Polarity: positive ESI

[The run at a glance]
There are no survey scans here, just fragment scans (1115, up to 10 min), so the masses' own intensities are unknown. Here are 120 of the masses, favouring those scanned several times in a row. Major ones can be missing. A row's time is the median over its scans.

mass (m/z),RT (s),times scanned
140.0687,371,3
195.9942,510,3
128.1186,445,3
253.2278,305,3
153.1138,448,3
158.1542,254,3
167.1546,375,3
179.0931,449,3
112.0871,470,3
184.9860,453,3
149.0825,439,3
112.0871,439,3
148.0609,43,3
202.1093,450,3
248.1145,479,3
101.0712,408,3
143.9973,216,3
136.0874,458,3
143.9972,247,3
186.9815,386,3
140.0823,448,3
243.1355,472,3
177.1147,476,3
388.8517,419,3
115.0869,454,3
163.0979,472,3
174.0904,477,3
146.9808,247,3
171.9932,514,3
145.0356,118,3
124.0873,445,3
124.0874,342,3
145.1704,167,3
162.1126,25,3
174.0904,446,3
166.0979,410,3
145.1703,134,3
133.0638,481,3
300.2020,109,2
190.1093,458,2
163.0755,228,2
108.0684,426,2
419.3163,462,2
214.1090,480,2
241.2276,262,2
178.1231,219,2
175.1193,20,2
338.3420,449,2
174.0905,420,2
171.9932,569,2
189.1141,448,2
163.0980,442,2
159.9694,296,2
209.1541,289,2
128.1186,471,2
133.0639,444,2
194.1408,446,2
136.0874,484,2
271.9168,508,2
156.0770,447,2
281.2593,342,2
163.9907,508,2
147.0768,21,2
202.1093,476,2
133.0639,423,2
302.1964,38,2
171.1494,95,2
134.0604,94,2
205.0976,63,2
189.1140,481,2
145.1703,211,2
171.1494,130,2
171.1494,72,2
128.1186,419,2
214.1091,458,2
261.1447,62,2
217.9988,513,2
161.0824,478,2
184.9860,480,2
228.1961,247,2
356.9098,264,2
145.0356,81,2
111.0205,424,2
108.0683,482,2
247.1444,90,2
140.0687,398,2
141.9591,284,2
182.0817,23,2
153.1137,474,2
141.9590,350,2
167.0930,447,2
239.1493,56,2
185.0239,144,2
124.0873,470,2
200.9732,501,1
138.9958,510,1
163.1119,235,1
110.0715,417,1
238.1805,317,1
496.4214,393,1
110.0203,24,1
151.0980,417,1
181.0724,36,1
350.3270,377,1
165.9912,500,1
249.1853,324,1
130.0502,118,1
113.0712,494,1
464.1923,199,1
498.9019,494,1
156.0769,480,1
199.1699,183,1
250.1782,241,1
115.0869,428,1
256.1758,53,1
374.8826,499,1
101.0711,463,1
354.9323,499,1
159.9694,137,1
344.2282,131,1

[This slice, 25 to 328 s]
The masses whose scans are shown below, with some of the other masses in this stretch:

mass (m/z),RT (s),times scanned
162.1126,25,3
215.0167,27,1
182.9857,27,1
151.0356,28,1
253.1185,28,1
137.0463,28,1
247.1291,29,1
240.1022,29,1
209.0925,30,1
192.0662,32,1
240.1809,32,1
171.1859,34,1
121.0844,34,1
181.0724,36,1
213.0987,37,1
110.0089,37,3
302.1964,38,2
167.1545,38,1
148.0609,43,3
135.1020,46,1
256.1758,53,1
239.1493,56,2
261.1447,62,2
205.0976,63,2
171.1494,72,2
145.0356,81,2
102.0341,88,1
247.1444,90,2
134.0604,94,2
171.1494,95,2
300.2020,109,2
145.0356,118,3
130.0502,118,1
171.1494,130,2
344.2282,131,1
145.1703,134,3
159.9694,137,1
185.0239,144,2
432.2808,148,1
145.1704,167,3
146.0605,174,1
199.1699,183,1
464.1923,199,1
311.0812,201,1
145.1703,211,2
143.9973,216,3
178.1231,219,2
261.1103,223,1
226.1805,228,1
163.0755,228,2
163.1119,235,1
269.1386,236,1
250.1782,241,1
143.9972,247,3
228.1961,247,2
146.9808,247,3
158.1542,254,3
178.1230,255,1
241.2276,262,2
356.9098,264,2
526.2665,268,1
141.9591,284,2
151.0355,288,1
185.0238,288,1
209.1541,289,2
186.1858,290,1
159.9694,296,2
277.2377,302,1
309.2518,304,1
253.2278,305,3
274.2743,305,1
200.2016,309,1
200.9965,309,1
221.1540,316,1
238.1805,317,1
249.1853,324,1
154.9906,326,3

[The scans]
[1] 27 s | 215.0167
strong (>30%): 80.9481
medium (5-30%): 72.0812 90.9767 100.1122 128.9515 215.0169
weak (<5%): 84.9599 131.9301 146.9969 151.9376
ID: Likely inorganic or metal-containing ion. Estimated probability 0.80.

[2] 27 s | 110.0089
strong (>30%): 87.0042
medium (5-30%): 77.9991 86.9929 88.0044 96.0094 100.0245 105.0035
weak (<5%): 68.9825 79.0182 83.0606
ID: Reads as magnesium adduct ion (MgC3H4NO2+). Estimated probability 0.94.

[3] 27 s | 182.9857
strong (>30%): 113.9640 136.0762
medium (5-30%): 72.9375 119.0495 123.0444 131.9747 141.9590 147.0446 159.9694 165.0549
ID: Reads as iron adduct ion (FeC5H7N2O2+). Estimated probability 0.77.

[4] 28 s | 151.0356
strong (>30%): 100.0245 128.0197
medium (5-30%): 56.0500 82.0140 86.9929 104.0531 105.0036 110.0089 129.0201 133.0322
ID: Reads as magnesium adduct ion (MgC5H7N2O2+). This scan alone may not settle the call. Estimated probability 0.77.

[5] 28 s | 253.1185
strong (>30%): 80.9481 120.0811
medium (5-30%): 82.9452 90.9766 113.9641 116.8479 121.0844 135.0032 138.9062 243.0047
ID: [M+H]+ of C12H16N2O4; probably H-Phe-Ser-OH, NC(Cc1ccccc1)C(=O)NC(CO)C(=O)O or a near isomer. Estimated probability 0.72. Likely class: Carboxylic acids and derivatives.
Fragment ions:
  m/z 120.0811 C8H10N+

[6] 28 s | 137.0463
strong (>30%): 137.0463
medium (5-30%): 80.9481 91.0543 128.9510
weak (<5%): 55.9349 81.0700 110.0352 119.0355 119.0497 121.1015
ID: Composition C5H5N4O+; not identified further.

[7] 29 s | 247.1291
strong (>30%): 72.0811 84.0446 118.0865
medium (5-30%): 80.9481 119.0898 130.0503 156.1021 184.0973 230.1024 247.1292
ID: [M+H]+ of C10H18N2O5, probably gamma-glutamylvaline, CC(C)C(NC(=O)CCC(N)C(=O)O)C(=O)O. Estimated probability 0.70. Likely class: Carboxylic acids and derivatives.
Fragment ions:
  m/z 247.1292 precursor
  m/z 230.1024 C10H16NO5+
  m/z 184.0973 C9H14NO3+
  m/z 156.1021 C8H14NO2+
  m/z 130.0503 C5H8NO3+ from *C(=O)CCC(N)C(=O)O
  m/z 118.0865 C5H12NO2+ from *NC(C(=O)O)C(C)C
  m/z 84.0446 C4H6NO+
  m/z 72.0811 C4H10N+ valine immonium
Candidates for C10H18N2O5 [M+H]+, with the chance of each:
  gamma-glutamylvaline, CC(C)C(NC(=O)CCC(N)C(=O)O)C(=O)O, p=0.70
  2-amino-5-[[(1S)-1-carboxybutyl]amino]-5-oxopentanoic acid, CCCC(NC(=O)CCC(N)C(=O)O)C(=O)O, p=0.04
  none of these, p=0.26

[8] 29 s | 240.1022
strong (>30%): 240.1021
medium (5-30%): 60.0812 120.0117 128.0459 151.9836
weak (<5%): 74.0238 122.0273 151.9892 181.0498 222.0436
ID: Fragments with one fitting formula: 74.0238 C2H4NO2+, 60.0812 C3H10N+.

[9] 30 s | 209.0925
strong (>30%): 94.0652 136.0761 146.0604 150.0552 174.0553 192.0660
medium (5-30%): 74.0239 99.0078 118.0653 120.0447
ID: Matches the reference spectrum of Kynurenine. Formula C10H12N2O3, ion [M+H]+, structure Nc1ccccc1C(=O)CC(N)C(=O)O. Belongs to Organic oxygen compounds > Organooxygen compounds.
Fragment ions:
  m/z 192.0660 C10H10NO3+
  m/z 174.0553 C10H8NO2+
  m/z 150.0552 C8H8NO2+
  m/z 146.0604 C9H8NO+
  m/z 136.0761 C8H10NO+ from *CC(=O)c1ccccc1N
  m/z 120.0447 C7H6NO+ from *C(=O)c1ccccc1N
  m/z 118.0653 C8H8N+
  m/z 99.0078 C4H3O3+
  m/z 94.0652 C6H8N+ from *c1ccccc1N
  m/z 74.0239 C2H4NO2+

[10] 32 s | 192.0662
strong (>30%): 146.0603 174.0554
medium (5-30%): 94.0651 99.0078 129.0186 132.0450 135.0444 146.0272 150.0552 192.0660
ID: Appears at about the same time as scan 9, and together they fit one molecule, C10H12N2O3, as [M+H]+ there and [M+H-NH3]+ here. That would make the ion C10H10NO3+.
Fragment ions:
  m/z 192.0660 precursor
  m/z 174.0554 C10H8NO2+
  m/z 150.0552 C8H8NO2+
  m/z 146.0603 C9H8NO+
  m/z 135.0444 C8H7O2+
  m/z 132.0450 C8H6NO+
  m/z 99.0078 C4H3O3+
  m/z 94.0651 C6H8N+

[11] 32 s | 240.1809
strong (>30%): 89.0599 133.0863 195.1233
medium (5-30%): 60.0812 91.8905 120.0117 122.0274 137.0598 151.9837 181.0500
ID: [M+NH4]+ of C10H22O5; best candidate, uncertain: 3,6,9,12-Tetraoxatetradecan-1-ol, CCOCCOCCOCCOCCO. Estimated probability 0.59.
Fragment ions:
  m/z 195.1233 C8H19O5+
  m/z 89.0599 C4H9O2+
Candidates for C10H22O5 [M+NH4]+, with the chance of each:
  3,6,9,12-Tetraoxatetradecan-1-ol, CCOCCOCCOCCOCCO, p=0.59
  none of these, p=0.41

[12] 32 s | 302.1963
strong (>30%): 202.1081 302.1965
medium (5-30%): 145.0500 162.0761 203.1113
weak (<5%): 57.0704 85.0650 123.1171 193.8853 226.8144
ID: [M+H]+ of C15H27NO5, probably CC1(C)CC(O)CC(C)(C)N1CCOC(=O)CCC(=O)O. Estimated probability 0.72.
Fragment ions:
  m/z 302.1965 precursor
  m/z 202.1081 C9H16NO4+
  m/z 162.0761 C6H12NO4+
  m/z 145.0500 C6H9O4+ from *CCOC(=O)CCC(=O)O
  m/z 123.1171 C9H15+
  m/z 85.0650 C5H9O+
  m/z 57.0704 C4H9+
Candidates for C15H27NO5 [M+H]+, with the chance of each:
  CC1(C)CC(O)CC(C)(C)N1CCOC(=O)CCC(=O)O, p=0.72
  none of these, p=0.28

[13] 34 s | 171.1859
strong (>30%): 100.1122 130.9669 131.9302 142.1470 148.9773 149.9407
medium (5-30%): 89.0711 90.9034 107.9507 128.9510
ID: Ion C10H23N2+, likely [M+H]+ of C10H22N2; structure open. Much of the strong signal is not assigned to this ion.

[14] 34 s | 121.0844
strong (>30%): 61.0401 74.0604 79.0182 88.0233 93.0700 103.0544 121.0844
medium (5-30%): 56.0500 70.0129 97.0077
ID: Tentative composition C8H10N+. The selected precursor is its M+1 isotope peak.

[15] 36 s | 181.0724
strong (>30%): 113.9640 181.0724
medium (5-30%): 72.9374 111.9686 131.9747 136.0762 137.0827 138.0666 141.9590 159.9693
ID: Composition C7H9N4O2+; not identified further. Much of the strong signal is not assigned to this ion.

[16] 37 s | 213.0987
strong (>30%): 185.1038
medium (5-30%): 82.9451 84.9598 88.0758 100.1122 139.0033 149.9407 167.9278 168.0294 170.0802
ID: [M+H]+ of C8H12N4O3; best candidate, uncertain: CN(C=O)c1c(N)n(C)c(=O)n(C)c1=O. Estimated probability 0.64.
Fragment ions:
  m/z 185.1038 C7H13N4O2+
  m/z 170.0802 C6H10N4O2+•
  m/z 88.0758 C4H10NO+
Candidates for C8H12N4O3 [M+H]+, with the chance of each:
  CN(C=O)c1c(N)n(C)c(=O)n(C)c1=O, p=0.64
  none of these, p=0.36

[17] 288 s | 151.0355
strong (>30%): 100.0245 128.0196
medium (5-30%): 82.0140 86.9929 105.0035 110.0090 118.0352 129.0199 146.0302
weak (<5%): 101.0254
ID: Reads as magnesium adduct ion (MgC5H7N2O2+). Estimated probability 0.79.

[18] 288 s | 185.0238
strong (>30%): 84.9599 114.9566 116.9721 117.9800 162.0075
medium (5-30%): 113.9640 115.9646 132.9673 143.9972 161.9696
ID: Likely inorganic or metal-containing ion. This scan alone may not settle the call. Estimated probability 0.78.

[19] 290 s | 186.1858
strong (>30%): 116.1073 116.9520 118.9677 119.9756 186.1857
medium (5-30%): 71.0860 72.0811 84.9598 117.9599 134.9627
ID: Ion C11H24NO+, likely [M+H]+ of C11H23NO; structure open.

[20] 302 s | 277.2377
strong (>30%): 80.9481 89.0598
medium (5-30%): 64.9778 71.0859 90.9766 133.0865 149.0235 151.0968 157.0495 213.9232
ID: Composition C15H33O4+; not identified further. Much of the strong signal is not assigned to this ion.

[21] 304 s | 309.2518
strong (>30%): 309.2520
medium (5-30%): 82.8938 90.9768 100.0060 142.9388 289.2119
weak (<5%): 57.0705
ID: Tentative composition C16H34N2NaO2+. Another ion of the same compound would help confirm this.

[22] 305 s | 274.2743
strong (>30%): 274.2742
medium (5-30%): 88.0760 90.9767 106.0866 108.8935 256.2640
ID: Composition C16H36NO2+; not identified further. Estimated probability 1.00.
Fragment ions:
  m/z 274.2742 precursor
  m/z 256.2640 C16H34NO+
  m/z 106.0866 C4H12NO2+
  m/z 88.0760 C4H10NO+

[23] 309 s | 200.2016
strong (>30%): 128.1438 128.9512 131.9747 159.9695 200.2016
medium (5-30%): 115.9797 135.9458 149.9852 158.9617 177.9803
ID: Composition C12H26NO+; not identified further. This scan alone may not settle the call. Much of the strong signal is not assigned to this ion.

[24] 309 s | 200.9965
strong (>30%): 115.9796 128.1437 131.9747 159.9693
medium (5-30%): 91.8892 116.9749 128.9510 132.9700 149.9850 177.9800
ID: Likely inorganic or metal-containing ion. Estimated probability 0.80.

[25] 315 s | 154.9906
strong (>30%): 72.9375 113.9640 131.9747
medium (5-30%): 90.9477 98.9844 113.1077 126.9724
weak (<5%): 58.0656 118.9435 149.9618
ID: Likely inorganic or metal-containing ion. Estimated probability 0.80.

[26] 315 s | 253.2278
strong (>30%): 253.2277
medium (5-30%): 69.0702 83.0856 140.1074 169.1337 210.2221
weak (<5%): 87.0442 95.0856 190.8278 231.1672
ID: Tentative composition C15H29N2O+. Estimated probability 0.75.
Fragment ions:
  m/z 253.2277 precursor
  m/z 210.2221 C14H28N+
  m/z 169.1337 C9H17N2O+
  m/z 140.1074 C8H14NO+
  m/z 95.0856 C7H11+
  m/z 83.0856 C6H11+
  m/z 69.0702 C5H9+
Candidates for C15H28N2O [M+H]+, with the chance of each:
  bis(4-ethylpiperidin-1-yl)methanone, CCC1CCN(C(=O)N2CCC(CC)CC2)CC1, p=0.19
  bis(3-ethylpiperidin-1-yl)methanone, CCC1CCCN(C(=O)N2CCCC(CC)C2)C1, p=0.17
  bis(4,4-dimethylpiperidin-1-yl)methanone, CC1(C)CCN(C(=O)N2CCC(C)(C)CC2)CC1, p=0.05
  none of these, p=0.59

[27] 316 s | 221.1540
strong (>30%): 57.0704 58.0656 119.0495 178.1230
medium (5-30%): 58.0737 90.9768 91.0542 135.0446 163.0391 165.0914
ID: [M+H]+ of C14H20O2, probably 2,6-Di-tert-butyl-1,4-benzoquinone, CC(C)(C)C1=CC(=O)C=C(C(C)(C)C)C1=O. Estimated probability 0.83.
Fragment ions:
  m/z 165.0914 C10H13O2+ from *C1=CC(=O)C=C(C(C)(C)C)C1=O
  m/z 135.0446 C8H7O2+
  m/z 119.0495 C8H7O+
  m/z 91.0542 C7H7+
  m/z 57.0704 C4H9+ from *C(C)(C)C
Candidates for C14H20O2 [M+H]+, with the chance of each:
  2,6-Di-tert-butyl-1,4-benzoquinone, CC(C)(C)C1=CC(=O)C=C(C(C)(C)C)C1=O, p=0.83
  CC(C)(C)C1=CC(=O)C(C(C)(C)C)=CC1=O, p=0.07
  none of these, p=0.10

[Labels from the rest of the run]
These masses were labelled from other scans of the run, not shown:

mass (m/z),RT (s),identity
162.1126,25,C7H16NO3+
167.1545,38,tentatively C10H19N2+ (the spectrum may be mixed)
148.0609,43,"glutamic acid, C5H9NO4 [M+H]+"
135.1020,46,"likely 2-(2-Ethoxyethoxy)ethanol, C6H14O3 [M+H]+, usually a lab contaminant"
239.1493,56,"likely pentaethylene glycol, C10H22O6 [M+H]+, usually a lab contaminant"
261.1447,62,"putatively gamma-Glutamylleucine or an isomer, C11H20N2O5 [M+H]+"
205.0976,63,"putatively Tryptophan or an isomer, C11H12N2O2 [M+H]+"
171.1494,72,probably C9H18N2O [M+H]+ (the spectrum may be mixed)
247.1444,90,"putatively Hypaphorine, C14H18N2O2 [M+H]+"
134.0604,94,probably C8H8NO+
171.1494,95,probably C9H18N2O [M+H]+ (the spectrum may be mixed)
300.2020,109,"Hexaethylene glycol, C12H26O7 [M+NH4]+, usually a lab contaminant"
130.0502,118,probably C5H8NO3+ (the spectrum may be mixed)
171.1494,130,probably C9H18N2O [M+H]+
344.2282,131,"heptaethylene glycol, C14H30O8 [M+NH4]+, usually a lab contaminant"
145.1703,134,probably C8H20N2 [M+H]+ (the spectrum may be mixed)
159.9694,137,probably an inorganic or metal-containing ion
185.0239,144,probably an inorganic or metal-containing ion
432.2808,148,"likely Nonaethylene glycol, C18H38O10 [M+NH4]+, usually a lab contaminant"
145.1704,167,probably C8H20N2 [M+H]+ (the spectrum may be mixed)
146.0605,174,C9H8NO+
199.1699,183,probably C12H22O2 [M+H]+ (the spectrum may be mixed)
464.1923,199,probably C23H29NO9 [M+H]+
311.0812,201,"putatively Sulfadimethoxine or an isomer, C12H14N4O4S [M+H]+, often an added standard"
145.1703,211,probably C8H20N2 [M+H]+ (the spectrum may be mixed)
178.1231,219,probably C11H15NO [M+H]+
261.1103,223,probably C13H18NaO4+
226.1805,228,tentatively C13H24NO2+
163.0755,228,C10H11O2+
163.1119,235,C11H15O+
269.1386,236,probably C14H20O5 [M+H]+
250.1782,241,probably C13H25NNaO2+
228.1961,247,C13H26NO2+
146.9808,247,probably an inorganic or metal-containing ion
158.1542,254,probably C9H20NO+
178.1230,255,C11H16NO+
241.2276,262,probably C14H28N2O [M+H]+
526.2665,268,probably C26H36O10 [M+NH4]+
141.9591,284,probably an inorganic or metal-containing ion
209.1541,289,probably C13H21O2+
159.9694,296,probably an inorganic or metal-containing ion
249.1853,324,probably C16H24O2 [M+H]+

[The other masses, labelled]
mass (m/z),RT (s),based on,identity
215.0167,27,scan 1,probably an inorganic or metal-containing ion
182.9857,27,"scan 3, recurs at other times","probably an iron adduct ion (perhaps background, or a peak's tail)"
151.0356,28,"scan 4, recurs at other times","probably a magnesium adduct ion (perhaps background, or a peak's tail)"
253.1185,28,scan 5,"likely H-Phe-Ser-OH or an isomer, C12H16N2O4 [M+H]+"
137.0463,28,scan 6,probably C5H5N4O+
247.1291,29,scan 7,"likely gamma-glutamylvaline, C10H18N2O5 [M+H]+"
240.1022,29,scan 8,unlabelled
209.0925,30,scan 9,"putatively Kynurenine, C10H12N2O3 [M+H]+"
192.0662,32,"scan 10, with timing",probably [M+H-NH3]+ of the molecule that gives 209.0925 (putatively Kynurenine)
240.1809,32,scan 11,"tentatively 3,6,9,12-Tetraoxatetradecan-1-ol, C10H22O5 [M+NH4]+, usually a lab contaminant"
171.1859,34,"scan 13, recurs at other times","probably C10H22N2 [M+H]+ (the spectrum may be mixed) (perhaps background, or a peak's tail)"
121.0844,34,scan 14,perhaps an isotope peak of C8H10N+
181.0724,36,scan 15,probably C7H9N4O2+ (the spectrum may be mixed)
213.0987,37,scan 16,"tentatively CN(C=O)c1c(N)n(C)c(=O)n(C)c1=O, C8H12N4O3 [M+H]+"
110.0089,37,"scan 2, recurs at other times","probably a magnesium adduct ion (perhaps background, or a peak's tail)"
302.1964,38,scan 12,"likely CC1(C)CC(O)CC(C)(C)N1CCOC(=O)CCC(=O)O, C15H27NO5 [M+H]+, usually a lab contaminant"
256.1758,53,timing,"probably [M+NH4]+ of the molecule that gives 239.1493 (likely pentaethylene glycol), usually a lab contaminant"
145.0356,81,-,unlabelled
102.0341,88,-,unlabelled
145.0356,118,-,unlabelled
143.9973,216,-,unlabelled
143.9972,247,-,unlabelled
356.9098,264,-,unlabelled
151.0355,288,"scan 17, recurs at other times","probably a magnesium adduct ion (perhaps background, or a peak's tail)"
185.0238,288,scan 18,probably an inorganic or metal-containing ion
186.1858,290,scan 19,probably C11H23NO [M+H]+
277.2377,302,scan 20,probably C15H33O4+ (the spectrum may be mixed)
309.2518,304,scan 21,tentatively C16H34N2NaO2+
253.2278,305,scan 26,tentatively C15H29N2O+
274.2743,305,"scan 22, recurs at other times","C16H36NO2+ (perhaps background, or a peak's tail)"
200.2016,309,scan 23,probably C12H26NO+ (the spectrum may be mixed)
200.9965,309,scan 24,probably an inorganic or metal-containing ion
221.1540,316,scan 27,"likely 2,6-Di-tert-butyl-1,4-benzoquinone, C14H20O2 [M+H]+, usually a lab contaminant"
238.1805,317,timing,"probably [M+NH4]+ of the molecule that gives 221.1540 (likely 2,6-Di-tert-butyl-1,4-benzoquinone), usually a lab contaminant"
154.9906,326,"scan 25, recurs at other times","probably an inorganic or metal-containing ion (perhaps background, or a peak's tail)"

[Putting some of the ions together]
- At 30 s, 2 masses probably come from one molecule, putatively Kynurenine (C10H12N2O3): 209.0925 [M+H]+ and 192.0662 [M+H-NH3]+.
- At 56 s, 2 masses probably come from one molecule, likely pentaethylene glycol (C10H22O6), usually a lab contaminant: 239.1493 [M+H]+ and 256.1758 [M+NH4]+.
- At 316 s, 2 masses probably come from one molecule, likely 2,6-Di-tert-butyl-1,4-benzoquinone (C14H20O2), usually a lab contaminant: 221.1540 [M+H]+ and 238.1805 [M+NH4]+.